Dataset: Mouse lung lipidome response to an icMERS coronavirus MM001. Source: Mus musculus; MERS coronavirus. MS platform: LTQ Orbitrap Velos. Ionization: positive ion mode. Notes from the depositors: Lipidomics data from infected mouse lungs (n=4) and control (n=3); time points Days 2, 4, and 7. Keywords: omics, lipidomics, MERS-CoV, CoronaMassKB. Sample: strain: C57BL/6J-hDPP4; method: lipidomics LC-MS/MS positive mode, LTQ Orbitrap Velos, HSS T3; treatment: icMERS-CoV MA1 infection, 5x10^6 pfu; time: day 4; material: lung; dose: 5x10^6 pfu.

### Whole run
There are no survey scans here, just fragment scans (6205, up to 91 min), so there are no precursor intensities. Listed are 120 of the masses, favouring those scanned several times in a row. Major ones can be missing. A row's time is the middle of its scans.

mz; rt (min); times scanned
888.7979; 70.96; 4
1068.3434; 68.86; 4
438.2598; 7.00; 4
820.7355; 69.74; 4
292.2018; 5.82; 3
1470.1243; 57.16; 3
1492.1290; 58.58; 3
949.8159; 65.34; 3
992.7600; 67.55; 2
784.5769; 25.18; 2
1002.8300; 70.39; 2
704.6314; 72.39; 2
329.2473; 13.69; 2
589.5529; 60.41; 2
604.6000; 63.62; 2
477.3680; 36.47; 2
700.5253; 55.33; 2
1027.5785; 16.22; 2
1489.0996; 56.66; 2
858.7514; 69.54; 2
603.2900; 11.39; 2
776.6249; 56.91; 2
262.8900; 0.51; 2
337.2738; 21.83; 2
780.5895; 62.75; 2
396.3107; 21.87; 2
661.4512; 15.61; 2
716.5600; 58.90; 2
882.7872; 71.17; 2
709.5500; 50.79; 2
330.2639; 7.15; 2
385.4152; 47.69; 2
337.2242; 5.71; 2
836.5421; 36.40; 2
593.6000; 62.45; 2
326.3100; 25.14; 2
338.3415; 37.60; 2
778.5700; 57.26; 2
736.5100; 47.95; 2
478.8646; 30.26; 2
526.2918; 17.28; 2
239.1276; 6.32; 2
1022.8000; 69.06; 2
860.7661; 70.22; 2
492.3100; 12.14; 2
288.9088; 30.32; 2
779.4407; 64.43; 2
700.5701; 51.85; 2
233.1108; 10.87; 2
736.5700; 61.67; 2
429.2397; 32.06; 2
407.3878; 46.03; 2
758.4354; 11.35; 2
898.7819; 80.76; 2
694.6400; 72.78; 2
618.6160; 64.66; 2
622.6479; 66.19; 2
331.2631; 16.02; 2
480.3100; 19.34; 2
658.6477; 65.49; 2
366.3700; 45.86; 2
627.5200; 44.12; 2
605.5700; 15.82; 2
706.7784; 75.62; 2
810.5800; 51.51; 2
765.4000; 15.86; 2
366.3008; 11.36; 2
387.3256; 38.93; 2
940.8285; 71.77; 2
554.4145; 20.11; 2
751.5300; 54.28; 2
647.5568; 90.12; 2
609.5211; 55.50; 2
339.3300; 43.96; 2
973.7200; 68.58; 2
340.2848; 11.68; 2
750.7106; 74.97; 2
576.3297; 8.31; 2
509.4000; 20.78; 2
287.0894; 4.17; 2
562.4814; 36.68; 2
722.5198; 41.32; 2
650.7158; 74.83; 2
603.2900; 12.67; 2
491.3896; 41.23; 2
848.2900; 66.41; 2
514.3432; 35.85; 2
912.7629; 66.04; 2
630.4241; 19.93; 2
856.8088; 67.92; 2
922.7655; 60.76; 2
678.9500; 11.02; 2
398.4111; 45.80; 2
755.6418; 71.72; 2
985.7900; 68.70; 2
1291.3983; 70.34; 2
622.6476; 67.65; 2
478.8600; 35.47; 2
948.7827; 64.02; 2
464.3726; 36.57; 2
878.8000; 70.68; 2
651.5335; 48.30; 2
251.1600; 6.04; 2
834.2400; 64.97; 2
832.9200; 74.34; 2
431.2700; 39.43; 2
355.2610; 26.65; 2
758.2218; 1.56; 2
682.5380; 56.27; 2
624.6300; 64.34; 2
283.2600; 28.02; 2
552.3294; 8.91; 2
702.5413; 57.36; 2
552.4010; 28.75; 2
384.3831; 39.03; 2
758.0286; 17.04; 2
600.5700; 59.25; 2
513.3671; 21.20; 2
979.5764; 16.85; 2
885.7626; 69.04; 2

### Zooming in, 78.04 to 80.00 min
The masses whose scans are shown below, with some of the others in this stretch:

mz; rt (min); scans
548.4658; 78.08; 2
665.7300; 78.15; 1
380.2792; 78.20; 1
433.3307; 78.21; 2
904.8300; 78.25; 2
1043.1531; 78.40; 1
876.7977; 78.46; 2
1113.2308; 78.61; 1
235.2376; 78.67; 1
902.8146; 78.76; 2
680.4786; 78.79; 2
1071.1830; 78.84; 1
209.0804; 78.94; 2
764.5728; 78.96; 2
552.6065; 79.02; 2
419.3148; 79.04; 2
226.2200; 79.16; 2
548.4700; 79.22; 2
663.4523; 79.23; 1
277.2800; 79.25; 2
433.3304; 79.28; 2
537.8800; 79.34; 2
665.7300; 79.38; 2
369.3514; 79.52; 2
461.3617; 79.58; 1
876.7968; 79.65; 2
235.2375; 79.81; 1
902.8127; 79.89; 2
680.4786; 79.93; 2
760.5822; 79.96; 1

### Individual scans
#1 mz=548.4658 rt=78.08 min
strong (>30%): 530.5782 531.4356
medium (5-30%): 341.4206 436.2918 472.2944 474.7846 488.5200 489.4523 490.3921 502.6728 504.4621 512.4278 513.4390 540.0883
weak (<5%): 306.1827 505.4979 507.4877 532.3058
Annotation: Ion formula probably C34H62NO4+.

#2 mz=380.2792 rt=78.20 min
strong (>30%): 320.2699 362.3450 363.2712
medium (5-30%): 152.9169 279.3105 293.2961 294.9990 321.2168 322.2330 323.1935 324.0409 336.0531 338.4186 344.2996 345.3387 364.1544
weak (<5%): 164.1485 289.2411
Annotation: Ion formula probably C22H38NO4+. Some main peaks are unassigned, so the spectrum may be mixed.

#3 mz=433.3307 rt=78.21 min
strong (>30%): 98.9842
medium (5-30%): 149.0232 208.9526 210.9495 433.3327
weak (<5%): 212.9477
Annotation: Ion formula probably C27H45O4+. This scan alone may not settle the call. Some main peaks are unassigned, so the spectrum may be mixed.

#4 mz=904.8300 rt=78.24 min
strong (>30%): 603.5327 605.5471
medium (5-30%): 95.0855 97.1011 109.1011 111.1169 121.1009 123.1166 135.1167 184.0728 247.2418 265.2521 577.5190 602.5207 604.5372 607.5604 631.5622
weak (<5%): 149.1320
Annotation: [M+NH4]+ of TG 54:2, C57H106O6 (rule-based lipid annotation). Sum composition; the individual chains are not resolved.
Peak formulas, by exact mass:
  631.5622: C41H75O4+
  605.5471: C39H73O4+
  603.5327: C39H71O4+
  577.5190: C37H69O4+
  265.2521: C18H33O+
  247.2418: C18H31+
  135.1167: C10H15+
  123.1166: C9H15+
  121.1009: C9H13+
  111.1169: C8H15+
  109.1011: C8H13+
  97.1011: C7H13+
  95.0855: C7H11+

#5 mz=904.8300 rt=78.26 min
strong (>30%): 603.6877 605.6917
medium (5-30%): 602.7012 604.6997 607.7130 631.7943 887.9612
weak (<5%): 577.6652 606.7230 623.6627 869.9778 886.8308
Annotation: The ion is C57H110NO6+. This scan alone may not settle the call.

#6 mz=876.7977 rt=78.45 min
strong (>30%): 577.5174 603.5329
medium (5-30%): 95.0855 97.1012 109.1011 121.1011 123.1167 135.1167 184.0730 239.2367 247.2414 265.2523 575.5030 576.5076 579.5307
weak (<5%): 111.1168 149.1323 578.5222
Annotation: [M+NH4]+ of TG 52:2, C55H102O6 (rule-based lipid annotation). Only the total of carbons and double bonds is known.
Peak formulas, by exact mass:
  603.5329: C39H71O4+
  579.5307: C37H71O4+
  577.5174: C37H69O4+
  575.5030: C37H67O4+
  265.2523: C18H33O+
  247.2414: C18H31+
  239.2367: C16H31O+
  149.1323: C11H17+
  135.1167: C10H15+
  123.1167: C9H15+
  121.1011: C9H13+
  111.1168: C8H15+
  109.1011: C8H13+
  97.1012: C7H13+
  95.0855: C7H11+

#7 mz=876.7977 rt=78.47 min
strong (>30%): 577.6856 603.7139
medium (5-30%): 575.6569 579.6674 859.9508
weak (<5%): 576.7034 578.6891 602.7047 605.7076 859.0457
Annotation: The ion is C55H106NO6+. This scan alone may not settle the call.

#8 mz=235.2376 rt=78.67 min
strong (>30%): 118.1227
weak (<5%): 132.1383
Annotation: The ion is C12H31N2O2+.
Peak formulas, by exact mass:
  118.1227: C6H16NO+

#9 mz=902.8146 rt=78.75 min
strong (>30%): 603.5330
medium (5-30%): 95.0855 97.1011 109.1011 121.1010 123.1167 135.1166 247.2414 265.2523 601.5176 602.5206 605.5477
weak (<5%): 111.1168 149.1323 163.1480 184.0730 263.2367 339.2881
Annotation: Level 3: TG 54:3 | C57H104O6 | [M+NH4]+. Sum composition; the individual chains are not resolved.
Peak formulas, by exact mass:
  605.5477: C39H73O4+
  603.5330: C39H71O4+
  601.5176: C39H69O4+
  265.2523: C18H33O+
  263.2367: C18H31O+
  247.2414: C18H31+
  135.1166: C10H15+
  123.1167: C9H15+
  121.1010: C9H13+
  109.1011: C8H13+
  97.1011: C7H13+
  95.0855: C7H11+

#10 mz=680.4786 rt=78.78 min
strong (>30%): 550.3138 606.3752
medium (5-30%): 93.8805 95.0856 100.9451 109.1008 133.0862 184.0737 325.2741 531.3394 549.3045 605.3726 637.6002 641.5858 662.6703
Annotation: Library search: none. Formula: undetermined. Small ions: 109.1008 C8H13+, 95.0856 C7H11+.

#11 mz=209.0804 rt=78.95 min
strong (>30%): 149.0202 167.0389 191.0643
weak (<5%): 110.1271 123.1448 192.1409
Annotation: Likely formula C11H12O4 ([M+H]+, ion C11H13O4+). Some main peaks are unassigned, so the spectrum may be mixed.

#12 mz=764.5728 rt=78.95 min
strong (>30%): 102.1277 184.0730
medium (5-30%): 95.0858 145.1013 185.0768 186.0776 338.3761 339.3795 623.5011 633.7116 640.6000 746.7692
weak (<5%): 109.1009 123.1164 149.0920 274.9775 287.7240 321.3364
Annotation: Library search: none. Formula: undetermined. Small ions: 145.1013 C11H13+, 102.1277 C6H16N+, 95.0858 C7H11+.

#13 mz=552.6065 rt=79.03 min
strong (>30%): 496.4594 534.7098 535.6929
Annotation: Likely inorganic or metal-containing ion.

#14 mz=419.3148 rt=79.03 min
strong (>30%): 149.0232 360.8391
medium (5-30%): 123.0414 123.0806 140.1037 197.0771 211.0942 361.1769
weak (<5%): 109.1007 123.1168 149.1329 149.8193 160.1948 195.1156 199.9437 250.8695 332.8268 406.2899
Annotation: Likely formula C26H42O4 ([M+H]+, ion C26H43O4+).

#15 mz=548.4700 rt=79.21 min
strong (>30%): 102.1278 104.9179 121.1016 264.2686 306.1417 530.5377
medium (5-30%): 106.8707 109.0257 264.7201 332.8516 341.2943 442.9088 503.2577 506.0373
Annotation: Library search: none. Formula: undetermined. Small ions: 121.1016 C9H13+, 102.1278 C6H16N+.

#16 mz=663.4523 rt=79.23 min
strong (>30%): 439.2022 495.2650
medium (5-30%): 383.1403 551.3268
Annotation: Level 2: Tris(2,4-di-tert-butylphenyl)phosphate | C42H63O4P | [M+H]+ | CC(C)(C)c1ccc(OP(=O)(Oc2ccc(C(C)(C)C)cc2C(C)(C)C)Oc2ccc(C(C)(C)C)cc2C(C)(C)C)c(C(C)(C)C)c1 Regioisomers cannot be ruled out by MS2. Compound class: Organic acids and derivatives / Organic phosphoric acids and derivatives.
Peak formulas, by exact mass:
  551.3268: C34H48O4P+
  495.2650: C30H40O4P+
  439.2022: C26H32O4P+
  383.1403: C22H24O4P+

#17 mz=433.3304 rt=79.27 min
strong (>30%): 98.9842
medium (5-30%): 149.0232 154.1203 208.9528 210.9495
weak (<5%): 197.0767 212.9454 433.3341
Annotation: Ion formula probably C27H45O4+. This scan alone may not settle the call. Some main peaks are unassigned, so the spectrum may be mixed.

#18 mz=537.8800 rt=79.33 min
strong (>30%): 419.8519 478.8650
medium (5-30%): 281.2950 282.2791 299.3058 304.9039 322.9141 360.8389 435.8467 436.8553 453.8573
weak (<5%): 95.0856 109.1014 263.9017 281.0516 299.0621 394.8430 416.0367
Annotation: Likely inorganic or metal-containing ion.

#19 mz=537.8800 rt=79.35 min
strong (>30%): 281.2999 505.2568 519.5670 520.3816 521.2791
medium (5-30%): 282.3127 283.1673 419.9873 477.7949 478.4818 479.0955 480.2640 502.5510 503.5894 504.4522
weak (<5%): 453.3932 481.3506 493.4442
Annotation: Likely inorganic or metal-containing ion. This scan alone may not settle the call.

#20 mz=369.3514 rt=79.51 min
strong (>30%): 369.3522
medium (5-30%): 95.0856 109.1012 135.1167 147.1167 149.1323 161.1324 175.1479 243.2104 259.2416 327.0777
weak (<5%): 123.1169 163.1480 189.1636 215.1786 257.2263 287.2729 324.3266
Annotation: The ion is C27H45+.
Peak formulas, by exact mass:
  369.3522: C27H45+ precursor
  287.2729: C21H35+ loss of C6H10
  259.2416: C19H31+
  257.2263: C19H29+
  243.2104: C18H27+
  215.1786: C16H23+
  189.1636: C14H21+
  175.1479: C13H19+
  163.1480: C12H19+
  161.1324: C12H17+
  149.1323: C11H17+
  147.1167: C11H15+
  135.1167: C10H15+
  123.1169: C9H15+
  109.1012: C8H13+
  95.0856: C7H11+

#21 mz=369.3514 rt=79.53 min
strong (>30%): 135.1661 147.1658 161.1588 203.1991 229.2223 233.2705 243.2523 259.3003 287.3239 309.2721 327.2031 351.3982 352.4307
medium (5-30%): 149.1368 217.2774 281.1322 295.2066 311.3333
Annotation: The ion is C27H45+. This scan alone may not settle the call. Some main peaks are unassigned, so the spectrum may be mixed.

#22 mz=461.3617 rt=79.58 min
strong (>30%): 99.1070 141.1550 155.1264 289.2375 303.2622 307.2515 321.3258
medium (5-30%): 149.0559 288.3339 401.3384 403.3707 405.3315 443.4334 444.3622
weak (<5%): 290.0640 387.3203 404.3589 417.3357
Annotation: Ion formula probably C29H49O4+. This spectrum alone may not be enough to confirm it. Some main peaks are unassigned, so the spectrum may be mixed.

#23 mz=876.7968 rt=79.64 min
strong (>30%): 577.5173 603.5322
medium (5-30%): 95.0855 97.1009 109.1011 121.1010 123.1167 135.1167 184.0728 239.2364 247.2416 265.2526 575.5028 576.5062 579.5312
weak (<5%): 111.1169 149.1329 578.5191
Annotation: triacylglycerol; TG 52:2; C55H102O6; [M+NH4]+.
Peak formulas, by exact mass:
  603.5322: C39H71O4+
  579.5312: C37H71O4+
  577.5173: C37H69O4+
  575.5028: C37H67O4+
  265.2526: C18H33O+
  247.2416: C18H31+
  239.2364: C16H31O+
  149.1329: C11H17+
  135.1167: C10H15+
  123.1167: C9H15+
  121.1010: C9H13+
  111.1169: C8H15+
  109.1011: C8H13+
  97.1009: C7H13+
  95.0855: C7H11+

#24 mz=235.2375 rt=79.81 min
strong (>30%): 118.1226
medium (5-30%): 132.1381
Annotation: The ion is C12H31N2O2+.
Peak formulas, by exact mass:
  132.1381: C7H18NO+
  118.1226: C6H16NO+

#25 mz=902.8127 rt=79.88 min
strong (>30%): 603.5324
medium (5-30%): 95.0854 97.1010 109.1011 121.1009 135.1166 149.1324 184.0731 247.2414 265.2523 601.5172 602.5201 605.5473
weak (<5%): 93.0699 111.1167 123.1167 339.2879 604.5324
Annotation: [M+NH4]+ of TG 54:3, C57H104O6 (rule-based lipid annotation).
Peak formulas, by exact mass:
  605.5473: C39H73O4+
  603.5324: C39H71O4+
  601.5172: C39H69O4+
  339.2879: C21H39O3+
  265.2523: C18H33O+
  247.2414: C18H31+
  149.1324: C11H17+
  135.1166: C10H15+
  123.1167: C9H15+
  121.1009: C9H13+
  111.1167: C8H15+
  109.1011: C8H13+
  97.1010: C7H13+
  95.0854: C7H11+

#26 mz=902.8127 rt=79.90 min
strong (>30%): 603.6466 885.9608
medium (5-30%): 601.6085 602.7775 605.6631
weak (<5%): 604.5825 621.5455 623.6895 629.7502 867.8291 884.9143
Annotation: Likely formula C57H104O6 ([M+NH4]+, ion C57H108NO6+). Likely class: Glycerolipids.
Peak formulas, by exact mass:
  605.6631: C42H85O+
  603.6466: C42H83O+

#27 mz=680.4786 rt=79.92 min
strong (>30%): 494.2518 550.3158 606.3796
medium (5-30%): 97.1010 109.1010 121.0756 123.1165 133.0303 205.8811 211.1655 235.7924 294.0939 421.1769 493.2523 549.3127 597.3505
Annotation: Ion formula probably C42H67NO4P+. Another ion of the same compound would help confirm this.

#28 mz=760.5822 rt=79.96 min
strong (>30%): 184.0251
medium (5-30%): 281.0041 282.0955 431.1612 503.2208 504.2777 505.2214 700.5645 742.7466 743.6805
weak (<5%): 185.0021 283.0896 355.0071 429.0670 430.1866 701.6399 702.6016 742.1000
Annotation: Ion formula probably C42H83NO8P+. Likely class: Glycerophospholipids.
Peak formulas, by exact mass:
  700.5645: C40H79NO6P+ loss of C2H4O2
  184.0251: C7H6NO5+

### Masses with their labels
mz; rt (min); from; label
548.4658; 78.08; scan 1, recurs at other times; tentatively C34H62NO4+ (perhaps background, or a peak's tail)
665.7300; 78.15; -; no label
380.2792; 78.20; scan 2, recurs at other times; tentatively C22H38NO4+ (the spectrum may be mixed) (perhaps background, or a peak's tail)
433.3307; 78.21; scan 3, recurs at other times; tentatively C27H45O4+ (the spectrum may be mixed) (perhaps background, or a peak's tail)
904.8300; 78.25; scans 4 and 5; TG 54:2, C57H106O6 [M+NH4]+
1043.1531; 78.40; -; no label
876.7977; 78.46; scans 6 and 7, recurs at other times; TG 52:2, C55H102O6 [M+NH4]+ (perhaps background, or a peak's tail)
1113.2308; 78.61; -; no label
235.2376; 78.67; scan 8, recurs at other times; C12H31N2O2+ (perhaps background, or a peak's tail)
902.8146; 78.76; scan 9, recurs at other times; TG 54:3, C57H104O6 [M+NH4]+ (perhaps background, or a peak's tail)
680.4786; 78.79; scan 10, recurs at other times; no label (perhaps background, or a peak's tail)
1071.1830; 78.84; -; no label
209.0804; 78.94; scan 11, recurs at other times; probably C11H12O4 [M+H]+ (the spectrum may be mixed) (perhaps background, or a peak's tail)
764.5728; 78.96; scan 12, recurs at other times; no label (perhaps background, or a peak's tail)
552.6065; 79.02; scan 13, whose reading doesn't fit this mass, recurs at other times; no label (perhaps background, or a peak's tail)
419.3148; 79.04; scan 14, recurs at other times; probably C26H42O4 [M+H]+ (perhaps background, or a peak's tail)
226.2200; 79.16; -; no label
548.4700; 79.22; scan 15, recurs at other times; no label (perhaps background, or a peak's tail)
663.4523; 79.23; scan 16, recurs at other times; putatively Tris(2,4-di-tert-butylphenyl)phosphate, C42H63O4P [M+H]+, usually a lab contaminant (perhaps background, or a peak's tail)
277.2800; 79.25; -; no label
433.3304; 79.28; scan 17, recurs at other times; tentatively C27H45O4+ (the spectrum may be mixed) (perhaps background, or a peak's tail)
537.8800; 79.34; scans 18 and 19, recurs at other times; probably an inorganic or metal-containing ion (perhaps background, or a peak's tail)
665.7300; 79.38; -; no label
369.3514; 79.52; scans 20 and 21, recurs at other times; C27H45+ (perhaps background, or a peak's tail)
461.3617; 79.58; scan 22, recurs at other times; tentatively C29H49O4+ (the spectrum may be mixed) (perhaps background, or a peak's tail)
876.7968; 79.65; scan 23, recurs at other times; TG 52:2, C55H102O6 [M+NH4]+ (perhaps background, or a peak's tail)
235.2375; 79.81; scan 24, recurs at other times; C12H31N2O2+ (perhaps background, or a peak's tail)
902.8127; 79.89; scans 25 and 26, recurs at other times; TG 54:3, C57H104O6 [M+NH4]+ (perhaps background, or a peak's tail)
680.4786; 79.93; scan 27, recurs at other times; tentatively C42H67NO4P+ (perhaps background, or a peak's tail)
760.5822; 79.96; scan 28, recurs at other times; tentatively C42H83NO8P+ (perhaps background, or a peak's tail)